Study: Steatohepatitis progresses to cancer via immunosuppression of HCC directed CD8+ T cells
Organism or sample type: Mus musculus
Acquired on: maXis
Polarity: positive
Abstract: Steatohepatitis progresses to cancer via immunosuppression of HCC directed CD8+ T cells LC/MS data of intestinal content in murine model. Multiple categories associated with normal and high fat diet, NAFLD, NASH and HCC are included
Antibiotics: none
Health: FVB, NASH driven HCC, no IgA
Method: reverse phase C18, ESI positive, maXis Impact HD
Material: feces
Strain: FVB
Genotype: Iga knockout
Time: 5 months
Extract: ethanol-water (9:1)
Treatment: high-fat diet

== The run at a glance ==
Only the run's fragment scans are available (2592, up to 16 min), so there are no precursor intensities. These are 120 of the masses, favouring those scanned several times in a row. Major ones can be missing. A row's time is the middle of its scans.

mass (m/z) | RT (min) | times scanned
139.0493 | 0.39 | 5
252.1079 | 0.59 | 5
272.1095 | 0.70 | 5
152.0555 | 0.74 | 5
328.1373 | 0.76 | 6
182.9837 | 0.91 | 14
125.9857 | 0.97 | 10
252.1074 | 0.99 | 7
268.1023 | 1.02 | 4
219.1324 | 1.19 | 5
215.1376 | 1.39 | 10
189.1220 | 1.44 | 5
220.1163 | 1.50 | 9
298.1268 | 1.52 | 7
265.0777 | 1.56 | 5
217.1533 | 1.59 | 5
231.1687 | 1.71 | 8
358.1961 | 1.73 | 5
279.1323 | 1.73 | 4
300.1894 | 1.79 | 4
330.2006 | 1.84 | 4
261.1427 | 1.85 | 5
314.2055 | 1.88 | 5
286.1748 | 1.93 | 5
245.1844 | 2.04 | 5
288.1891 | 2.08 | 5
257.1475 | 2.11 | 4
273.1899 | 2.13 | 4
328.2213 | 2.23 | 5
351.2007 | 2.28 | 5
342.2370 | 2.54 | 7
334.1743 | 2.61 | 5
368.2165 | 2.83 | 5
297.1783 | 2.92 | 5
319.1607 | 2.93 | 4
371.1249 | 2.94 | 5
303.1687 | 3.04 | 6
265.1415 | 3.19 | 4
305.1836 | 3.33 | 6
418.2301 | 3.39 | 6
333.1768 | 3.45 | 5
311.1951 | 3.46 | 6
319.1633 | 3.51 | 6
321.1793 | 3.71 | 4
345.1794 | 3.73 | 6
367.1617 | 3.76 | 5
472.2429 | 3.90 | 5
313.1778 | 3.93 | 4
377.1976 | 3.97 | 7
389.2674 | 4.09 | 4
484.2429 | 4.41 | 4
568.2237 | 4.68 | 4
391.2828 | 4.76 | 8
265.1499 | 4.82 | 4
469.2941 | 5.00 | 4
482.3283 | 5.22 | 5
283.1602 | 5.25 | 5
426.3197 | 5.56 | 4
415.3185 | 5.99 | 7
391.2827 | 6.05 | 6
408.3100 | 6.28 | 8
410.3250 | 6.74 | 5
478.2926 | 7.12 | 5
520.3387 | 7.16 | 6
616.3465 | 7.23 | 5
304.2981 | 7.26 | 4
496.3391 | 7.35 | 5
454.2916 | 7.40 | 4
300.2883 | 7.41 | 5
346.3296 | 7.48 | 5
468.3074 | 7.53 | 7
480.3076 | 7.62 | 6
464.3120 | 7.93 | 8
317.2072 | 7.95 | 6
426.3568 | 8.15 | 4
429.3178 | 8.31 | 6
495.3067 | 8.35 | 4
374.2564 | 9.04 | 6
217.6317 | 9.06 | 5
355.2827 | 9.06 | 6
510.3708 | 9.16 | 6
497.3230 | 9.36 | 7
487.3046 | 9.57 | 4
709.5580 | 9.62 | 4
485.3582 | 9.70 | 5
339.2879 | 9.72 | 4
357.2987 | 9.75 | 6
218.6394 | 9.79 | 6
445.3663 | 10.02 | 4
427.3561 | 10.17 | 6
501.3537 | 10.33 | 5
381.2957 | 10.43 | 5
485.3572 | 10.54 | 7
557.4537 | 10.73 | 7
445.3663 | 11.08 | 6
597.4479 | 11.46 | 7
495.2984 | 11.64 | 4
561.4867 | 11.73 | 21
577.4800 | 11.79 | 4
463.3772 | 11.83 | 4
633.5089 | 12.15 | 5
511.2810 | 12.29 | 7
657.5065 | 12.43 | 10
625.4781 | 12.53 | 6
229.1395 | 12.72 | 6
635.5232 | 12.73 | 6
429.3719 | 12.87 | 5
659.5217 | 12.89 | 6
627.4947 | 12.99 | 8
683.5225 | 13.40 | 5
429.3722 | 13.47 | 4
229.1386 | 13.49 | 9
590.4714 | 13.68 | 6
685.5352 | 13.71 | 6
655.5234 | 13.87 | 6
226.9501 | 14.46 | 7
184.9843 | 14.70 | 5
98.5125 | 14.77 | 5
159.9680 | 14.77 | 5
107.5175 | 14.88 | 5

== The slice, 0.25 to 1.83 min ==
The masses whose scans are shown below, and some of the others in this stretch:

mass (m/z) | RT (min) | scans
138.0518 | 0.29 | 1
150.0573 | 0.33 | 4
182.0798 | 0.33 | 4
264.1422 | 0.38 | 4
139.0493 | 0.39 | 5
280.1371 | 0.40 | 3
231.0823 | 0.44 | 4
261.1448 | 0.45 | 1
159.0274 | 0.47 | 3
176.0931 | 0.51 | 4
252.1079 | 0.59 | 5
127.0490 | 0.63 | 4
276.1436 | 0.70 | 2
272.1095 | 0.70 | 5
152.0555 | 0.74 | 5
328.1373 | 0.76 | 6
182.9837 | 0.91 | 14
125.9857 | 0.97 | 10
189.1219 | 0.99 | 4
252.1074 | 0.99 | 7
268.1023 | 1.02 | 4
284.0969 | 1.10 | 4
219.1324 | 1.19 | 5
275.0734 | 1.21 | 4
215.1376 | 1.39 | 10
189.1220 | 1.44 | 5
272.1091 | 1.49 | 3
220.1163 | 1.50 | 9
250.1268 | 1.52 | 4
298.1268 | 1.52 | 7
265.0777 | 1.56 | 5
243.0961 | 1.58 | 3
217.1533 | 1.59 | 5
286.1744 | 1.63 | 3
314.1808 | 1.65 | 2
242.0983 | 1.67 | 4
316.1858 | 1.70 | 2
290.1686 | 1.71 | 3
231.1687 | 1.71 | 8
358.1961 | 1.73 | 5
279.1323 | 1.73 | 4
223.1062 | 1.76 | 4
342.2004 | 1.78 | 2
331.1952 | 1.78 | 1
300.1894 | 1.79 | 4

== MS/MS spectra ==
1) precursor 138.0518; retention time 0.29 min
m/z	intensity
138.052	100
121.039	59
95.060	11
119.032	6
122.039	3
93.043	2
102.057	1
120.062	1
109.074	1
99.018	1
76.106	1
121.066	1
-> Tentative composition C5H9NNaO2+. Another ion of the same compound would help confirm this.

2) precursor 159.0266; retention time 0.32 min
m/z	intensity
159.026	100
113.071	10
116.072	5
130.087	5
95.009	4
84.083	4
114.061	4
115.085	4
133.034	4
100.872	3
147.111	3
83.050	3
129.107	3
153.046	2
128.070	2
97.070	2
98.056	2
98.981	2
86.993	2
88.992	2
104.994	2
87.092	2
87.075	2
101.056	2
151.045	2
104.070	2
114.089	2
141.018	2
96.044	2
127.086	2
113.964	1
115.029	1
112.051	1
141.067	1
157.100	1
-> Losses from the precursor: 3 H2O to 104.994, CH2O2 + H2O to 95.009.

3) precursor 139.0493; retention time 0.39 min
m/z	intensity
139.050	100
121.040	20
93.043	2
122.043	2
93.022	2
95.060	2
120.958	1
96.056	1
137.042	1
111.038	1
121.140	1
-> [M+H]+ of C6H6N2O2, probably Urocanic acid, O=C(O)C=Cc1cnc[nH]1. (p = 0.88).
Assigned peaks: 139.050 C6H7N2O2+ (precursor); 121.040 C6H5N2O+ (loss of H2O); 95.060 C5H7N2+ (loss of CO2); 93.043 C5H5N2+ (loss of CH2O2)
Chance of each structure for C6H6N2O2 [M+H]+: Urocanic acid, O=C(O)C=Cc1cnc[nH]1 (88%); 2-(1H-pyrimidin-6-ylidene)acetic acid, O=C(O)C=C1C=CN=CN1 (4%); something else (8%)

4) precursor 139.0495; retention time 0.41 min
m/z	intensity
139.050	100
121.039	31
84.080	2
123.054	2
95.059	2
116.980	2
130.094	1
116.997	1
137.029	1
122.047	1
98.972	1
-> [M+H]+ of C6H6N2O2, probably Urocanic acid, O=C(O)C=Cc1cnc[nH]1. (p = 0.87). Class: Azoles.
Assigned peaks: 139.050 C6H7N2O2+ (precursor); 121.039 C6H5N2O+ (loss of H2O); 95.059 C5H7N2+ (loss of CO2)
Chance of each structure for C6H6N2O2 [M+H]+: Urocanic acid, O=C(O)C=Cc1cnc[nH]1 (87%); 2-(1H-pyrimidin-6-ylidene)acetic acid, O=C(O)C=C1C=CN=CN1 (4%); something else (9%)

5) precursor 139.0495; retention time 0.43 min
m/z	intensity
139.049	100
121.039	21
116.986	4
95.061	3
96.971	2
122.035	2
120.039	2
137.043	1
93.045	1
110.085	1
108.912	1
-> Ion C6H7N2O2+, likely [M+H]+ of C6H6N2O2; structure open. A better scan would help confirm this. (p = 0.93).
Assigned peaks: 121.039 C6H5N2O+ (loss of H2O); 95.061 C5H7N2+ (loss of CO2); 93.045 C5H5N2+ (loss of CH2O2)
Chance of each structure for C6H6N2O2 [M+H]+: Urocanic acid, O=C(O)C=Cc1cnc[nH]1 (32%); something else (68%)

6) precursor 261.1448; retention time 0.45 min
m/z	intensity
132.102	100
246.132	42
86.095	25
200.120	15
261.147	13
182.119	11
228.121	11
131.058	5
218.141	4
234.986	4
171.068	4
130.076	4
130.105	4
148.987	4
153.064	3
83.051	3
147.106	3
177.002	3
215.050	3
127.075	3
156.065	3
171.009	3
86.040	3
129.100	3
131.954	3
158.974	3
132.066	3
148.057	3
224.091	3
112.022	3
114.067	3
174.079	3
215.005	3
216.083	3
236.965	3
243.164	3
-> Ion C11H21N2O5+, likely [M+H]+ of C11H20N2O5; structure open. (p = 0.88). Class: Carboxylic acids and derivatives. A better scan would help confirm this.
Assigned peaks: 132.102 C6H14NO2+; 131.058 C8H7N2+; 86.095 C5H12N+
Chance of each structure for C11H20N2O5 [M+H]+: gamma-Glutamylleucine, CC(C)CC(NC(=O)CCC(N)C(=O)O)C(=O)O (17%); gamma-Glu-Ile, CCC(C)C(NC(=O)CCC(N)C(=O)O)C(=O)O (7%); 2-[[(4S)-4-amino-4-carboxybutanoyl]amino]hexanoic acid, CCCCC(NC(=O)CCC(N)C(=O)O)C(=O)O (4%); Glu-Leu, CC(C)CC(NC(=O)C(N)CCC(=O)O)C(=O)O (3%); something else (69%)

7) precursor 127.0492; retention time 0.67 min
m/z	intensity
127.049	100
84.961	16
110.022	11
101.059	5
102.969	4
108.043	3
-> The ion is C5H7N2O2+. A better scan would help confirm this.

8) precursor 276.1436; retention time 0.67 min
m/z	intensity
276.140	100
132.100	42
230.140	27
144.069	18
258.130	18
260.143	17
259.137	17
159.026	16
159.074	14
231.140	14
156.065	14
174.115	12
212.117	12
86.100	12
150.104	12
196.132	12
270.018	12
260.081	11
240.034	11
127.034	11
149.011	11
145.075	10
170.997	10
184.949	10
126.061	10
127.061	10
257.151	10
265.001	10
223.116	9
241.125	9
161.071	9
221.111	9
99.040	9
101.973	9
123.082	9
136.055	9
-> Tentative composition C12H22NO6+.

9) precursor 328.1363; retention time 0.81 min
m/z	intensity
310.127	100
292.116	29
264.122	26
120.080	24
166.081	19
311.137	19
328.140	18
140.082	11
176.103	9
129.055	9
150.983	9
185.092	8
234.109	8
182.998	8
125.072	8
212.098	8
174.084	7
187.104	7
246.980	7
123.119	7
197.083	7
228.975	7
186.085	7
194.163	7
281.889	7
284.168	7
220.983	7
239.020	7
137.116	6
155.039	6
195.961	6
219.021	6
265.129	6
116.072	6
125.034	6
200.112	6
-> Ion C15H22NO7+, likely [M+H]+ of C15H21NO7; structure open. A better scan would help confirm this. (p = 0.74).
Assigned peaks: 328.140 C15H22NO7+ (precursor); 310.127 C15H20NO6+ (loss of H2O); 292.116 C15H18NO5+ (loss of 2 H2O); 264.122 C14H18NO4+ (loss of CH2O2 + H2O); 129.055 C6H9O3+; 120.080 C8H10N+

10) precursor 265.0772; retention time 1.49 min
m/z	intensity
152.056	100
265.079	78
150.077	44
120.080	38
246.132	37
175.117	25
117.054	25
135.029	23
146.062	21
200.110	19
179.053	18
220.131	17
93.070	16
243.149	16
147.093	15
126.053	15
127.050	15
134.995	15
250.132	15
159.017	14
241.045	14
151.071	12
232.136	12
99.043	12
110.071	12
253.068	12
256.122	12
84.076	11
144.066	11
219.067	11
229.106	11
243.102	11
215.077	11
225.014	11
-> Ion C10H14N2NaO5+, likely [M+Na]+ of C10H14N2O5; structure open. Another ion of the same compound would help confirm this. (p = 0.74).
Assigned peaks: 265.079 C10H14N2NaO5+ (precursor); 152.056 C4H10NO5+; 150.077 C5H12NO4+; 147.093 C9H11N2+; 144.066 C6H10NO3+; 135.029 C4H7O5+; 120.080 C8H10N+; 117.054 C5H9O3+; 93.070 C7H9+

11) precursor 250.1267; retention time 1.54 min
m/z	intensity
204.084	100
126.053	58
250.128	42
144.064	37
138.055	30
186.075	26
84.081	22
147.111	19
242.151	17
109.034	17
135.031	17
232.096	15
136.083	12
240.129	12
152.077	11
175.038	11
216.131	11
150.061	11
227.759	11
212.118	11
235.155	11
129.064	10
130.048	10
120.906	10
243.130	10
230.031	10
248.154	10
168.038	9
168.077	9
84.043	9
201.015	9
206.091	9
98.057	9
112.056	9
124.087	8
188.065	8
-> [M+H]+ of C10H19NO6; best candidate, uncertain: CCOC1OC(CO)C(O)C(O)C1NC(C)=O. A better scan would help confirm this. (p = 0.61).
Assigned peaks: 250.128 C10H20NO6+ (precursor); 204.084 C8H14NO5+ (loss of C2H6O); 186.075 C8H12NO4+; 144.064 C6H10NO3+; 138.055 C7H8NO2+; 130.048 C5H8NO3+; 126.053 C6H8NO2+; 84.081 C5H10N+; 84.043 C4H6NO+
Chance of each structure for C10H19NO6 [M+H]+: CCOC1OC(CO)C(O)C(O)C1NC(C)=O (61%); COC1OC(CO)C(O)C(OC)C1NC(C)=O (3%); something else (36%)

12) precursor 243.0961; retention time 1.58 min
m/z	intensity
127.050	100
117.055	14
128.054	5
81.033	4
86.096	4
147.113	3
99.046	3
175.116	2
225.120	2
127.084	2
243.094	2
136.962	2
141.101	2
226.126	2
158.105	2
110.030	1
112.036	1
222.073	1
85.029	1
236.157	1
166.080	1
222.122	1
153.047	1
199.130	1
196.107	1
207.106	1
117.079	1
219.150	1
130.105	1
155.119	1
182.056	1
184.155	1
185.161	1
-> Appears at about the same time as scan 10, and the two masses fit one molecule, C10H14N2O5, as [M+Na]+ there and [M+H]+ here. [M+H]+ of C10H14N2O5, probably Thymidine, Cc1cn(C2CC(O)C(CO)O2)c(=O)[nH]c1=O. (p = 0.83).
Assigned peaks: 243.094 C10H15N2O5+ (precursor); 127.050 C5H7N2O2+; 117.055 C5H9O3+; 81.033 C5H5O+
Chance of each structure for C10H14N2O5 [M+H]+: Thymidine, Cc1cn(C2CC(O)C(CO)O2)c(=O)[nH]c1=O (83%); CC=C1C(=O)NC(=O)N1C1CC(O)C(CO)O1 (4%); something else (13%)

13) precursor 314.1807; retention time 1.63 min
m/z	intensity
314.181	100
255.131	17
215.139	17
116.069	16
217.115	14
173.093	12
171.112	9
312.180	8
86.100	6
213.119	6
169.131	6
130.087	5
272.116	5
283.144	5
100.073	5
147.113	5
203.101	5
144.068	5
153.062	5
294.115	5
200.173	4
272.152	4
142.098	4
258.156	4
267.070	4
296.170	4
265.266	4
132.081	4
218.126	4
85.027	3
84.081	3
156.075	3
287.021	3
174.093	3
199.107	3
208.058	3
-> Losses from the precursor: H2O to 296.170. Fragments with one fitting formula: 132.081 C9H10N+, 130.087 C6H12NO2+, 116.069 C5H10NO2+, 84.081 C5H10N+.

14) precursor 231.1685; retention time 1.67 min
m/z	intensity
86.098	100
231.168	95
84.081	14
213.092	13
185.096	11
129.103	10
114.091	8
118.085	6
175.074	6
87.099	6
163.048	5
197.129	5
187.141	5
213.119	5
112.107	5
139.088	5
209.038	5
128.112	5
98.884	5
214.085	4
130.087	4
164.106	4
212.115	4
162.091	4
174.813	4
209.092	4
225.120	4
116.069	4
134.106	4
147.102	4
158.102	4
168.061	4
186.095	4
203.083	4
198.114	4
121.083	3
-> Tentative composition C11H23N2O3+.

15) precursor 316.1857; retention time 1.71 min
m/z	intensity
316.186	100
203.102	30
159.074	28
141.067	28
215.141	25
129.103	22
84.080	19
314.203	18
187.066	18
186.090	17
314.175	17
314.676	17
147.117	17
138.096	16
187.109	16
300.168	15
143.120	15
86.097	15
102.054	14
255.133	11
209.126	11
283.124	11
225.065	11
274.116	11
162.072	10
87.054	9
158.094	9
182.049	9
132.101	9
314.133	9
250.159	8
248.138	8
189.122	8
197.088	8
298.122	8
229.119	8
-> Ion C14H26N3O5+, likely [M+H]+ of C14H25N3O5; structure open. A better scan would help confirm this. (p = 0.87).
Assigned peaks: 316.186 C14H26N3O5+ (precursor); 255.133 C12H19N2O4+ (loss of C2H7NO); 248.138 C13H18N3O2+; 209.126 C11H17N2O2+; 203.102 C8H15N2O4+; 189.122 C8H17N2O3+; 186.090 C12H12NO+; 147.117 C11H15+; 141.067 C6H9N2O2+; 132.101 C6H14NO2+; 129.103 C6H13N2O+; 102.054 C4H8NO2+; 87.054 C3H7N2O+; 86.097 C5H12N+; 84.080 C5H10N+

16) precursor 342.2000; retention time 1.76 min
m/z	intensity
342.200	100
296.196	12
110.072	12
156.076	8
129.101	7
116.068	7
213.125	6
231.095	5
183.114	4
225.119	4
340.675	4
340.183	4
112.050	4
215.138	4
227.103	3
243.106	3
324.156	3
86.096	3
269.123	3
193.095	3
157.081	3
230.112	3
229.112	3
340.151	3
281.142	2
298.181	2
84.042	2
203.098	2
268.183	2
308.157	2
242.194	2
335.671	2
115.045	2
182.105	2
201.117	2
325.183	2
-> Losses from the precursor: CH2O2 to 296.196. Fragments with one fitting formula: 86.096 C5H12N+.

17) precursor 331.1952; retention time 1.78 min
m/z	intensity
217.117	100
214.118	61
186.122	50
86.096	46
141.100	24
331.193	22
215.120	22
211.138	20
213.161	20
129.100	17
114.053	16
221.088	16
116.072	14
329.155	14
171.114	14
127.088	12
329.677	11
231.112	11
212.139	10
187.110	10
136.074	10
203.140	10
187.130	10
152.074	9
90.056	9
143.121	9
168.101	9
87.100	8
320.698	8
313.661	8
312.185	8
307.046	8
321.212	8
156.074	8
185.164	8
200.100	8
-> Ion C14H27N4O5+, likely [M+H]+ of C14H26N4O5; structure open. A better scan would help confirm this. (p = 0.81).
Assigned peaks: 331.193 C14H27N4O5+ (precursor); 231.112 C13H15N2O2+; 221.088 C6H13N4O5+; 217.117 C9H17N2O4+; 214.118 C9H16N3O3+; 213.161 C11H21N2O2+; 212.139 C10H18N3O2+; 211.138 C6H19N4O4+; 203.140 C9H19N2O3+; 186.122 C8H16N3O2+; 185.164 C10H21N2O+; 168.101 C9H14NO2+; 141.100 C7H13N2O+; 129.100 C6H13N2O+; 116.072 C5H10NO2+; 86.096 C5H12N+

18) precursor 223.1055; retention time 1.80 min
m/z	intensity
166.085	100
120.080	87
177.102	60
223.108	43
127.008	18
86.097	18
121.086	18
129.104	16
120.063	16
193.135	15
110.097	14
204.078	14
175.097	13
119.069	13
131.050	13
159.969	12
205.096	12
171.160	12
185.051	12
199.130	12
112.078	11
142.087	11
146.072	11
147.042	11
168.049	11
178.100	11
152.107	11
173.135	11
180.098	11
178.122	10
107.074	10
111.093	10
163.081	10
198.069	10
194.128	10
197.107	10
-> Tentatively Glycyl-phenylalanine, NCC(=O)NC(Cc1ccccc1)C(=O)O or a related isomer (C11H14N2O3, [M+H]+). (p = 0.58).
Assigned peaks: 223.108 C11H15N2O3+ (precursor); 205.096 C11H13N2O2+ (loss of H2O); 177.102 C10H13N2O+ (loss of CH2O2); 166.085 C9H12NO2+ (loss of C2H3NO); 152.107 C9H14NO+ (loss of C2HNO2); 147.042 C9H7O2+ (loss of C2H8N2O); 142.087 C7H12NO2+ (loss of C4H3NO); 131.050 C9H7O+ (loss of C2H8N2O2); 120.080 C8H10N+; 119.069 C5H11O3+; 111.093 C6H11N2+; 110.097 C7H12N+; 86.097 C5H12N+

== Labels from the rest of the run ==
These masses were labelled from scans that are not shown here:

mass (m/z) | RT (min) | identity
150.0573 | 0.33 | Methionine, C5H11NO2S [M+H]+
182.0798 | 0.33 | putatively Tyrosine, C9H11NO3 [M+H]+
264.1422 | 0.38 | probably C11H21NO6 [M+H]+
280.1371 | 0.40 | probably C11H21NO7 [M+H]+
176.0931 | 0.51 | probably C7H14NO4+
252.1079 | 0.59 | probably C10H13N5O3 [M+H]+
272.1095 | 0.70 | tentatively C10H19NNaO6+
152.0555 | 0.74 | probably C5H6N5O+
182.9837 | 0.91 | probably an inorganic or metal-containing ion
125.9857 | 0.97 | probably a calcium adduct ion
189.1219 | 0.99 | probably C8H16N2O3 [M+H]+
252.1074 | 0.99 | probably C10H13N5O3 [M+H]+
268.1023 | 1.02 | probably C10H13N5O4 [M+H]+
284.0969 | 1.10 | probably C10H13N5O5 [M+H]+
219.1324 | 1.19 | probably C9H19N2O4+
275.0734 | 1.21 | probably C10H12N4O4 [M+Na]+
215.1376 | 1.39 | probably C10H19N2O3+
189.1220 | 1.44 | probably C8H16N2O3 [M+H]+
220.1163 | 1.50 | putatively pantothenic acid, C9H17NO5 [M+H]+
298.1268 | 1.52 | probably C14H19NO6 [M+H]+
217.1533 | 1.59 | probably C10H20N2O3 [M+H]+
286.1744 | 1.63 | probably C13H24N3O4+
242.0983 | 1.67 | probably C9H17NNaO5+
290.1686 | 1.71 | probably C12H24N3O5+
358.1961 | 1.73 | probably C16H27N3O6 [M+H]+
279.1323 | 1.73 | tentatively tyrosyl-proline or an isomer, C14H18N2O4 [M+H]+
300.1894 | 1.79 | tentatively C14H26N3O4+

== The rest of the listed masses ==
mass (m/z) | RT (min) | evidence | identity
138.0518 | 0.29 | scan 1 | tentatively C5H9NNaO2+
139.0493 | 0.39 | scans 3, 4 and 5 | likely Urocanic acid, C6H6N2O2 [M+H]+
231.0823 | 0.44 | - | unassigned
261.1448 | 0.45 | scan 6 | probably C11H20N2O5 [M+H]+
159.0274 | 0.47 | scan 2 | unassigned
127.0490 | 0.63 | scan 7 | probably C5H7N2O2+
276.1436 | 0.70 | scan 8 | tentatively C12H22NO6+
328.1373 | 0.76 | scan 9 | probably C15H21NO7 [M+H]+
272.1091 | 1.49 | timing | probably [M+Na]+ of the molecule that gives 250.1268 (tentatively CCOC1OC(CO)C(O)C(O)C1NC(C)=O)
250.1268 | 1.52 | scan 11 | tentatively CCOC1OC(CO)C(O)C(O)C1NC(C)=O, C10H19NO6 [M+H]+
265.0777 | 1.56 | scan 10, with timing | probably [M+Na]+ of the molecule that gives 243.0961 (likely Thymidine)
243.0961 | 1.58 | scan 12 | likely Thymidine, C10H14N2O5 [M+H]+
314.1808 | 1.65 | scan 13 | unassigned
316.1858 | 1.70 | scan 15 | probably C14H25N3O5 [M+H]+
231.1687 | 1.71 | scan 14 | tentatively C11H23N2O3+
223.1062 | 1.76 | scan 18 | tentatively Glycyl-phenylalanine or an isomer, C11H14N2O3 [M+H]+
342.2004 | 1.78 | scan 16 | unassigned
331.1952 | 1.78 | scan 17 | probably C14H26N4O5 [M+H]+

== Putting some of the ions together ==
- At 1.52 min, 2 masses probably come from one molecule, tentatively CCOC1OC(CO)C(O)C(O)C1NC(C)=O (C10H19NO6): 250.1268 [M+H]+ and 272.1091 [M+Na]+.
- At 1.58 min, 2 masses probably come from one molecule, likely Thymidine (C10H14N2O5): 243.0961 [M+H]+ and 265.0777 [M+Na]+.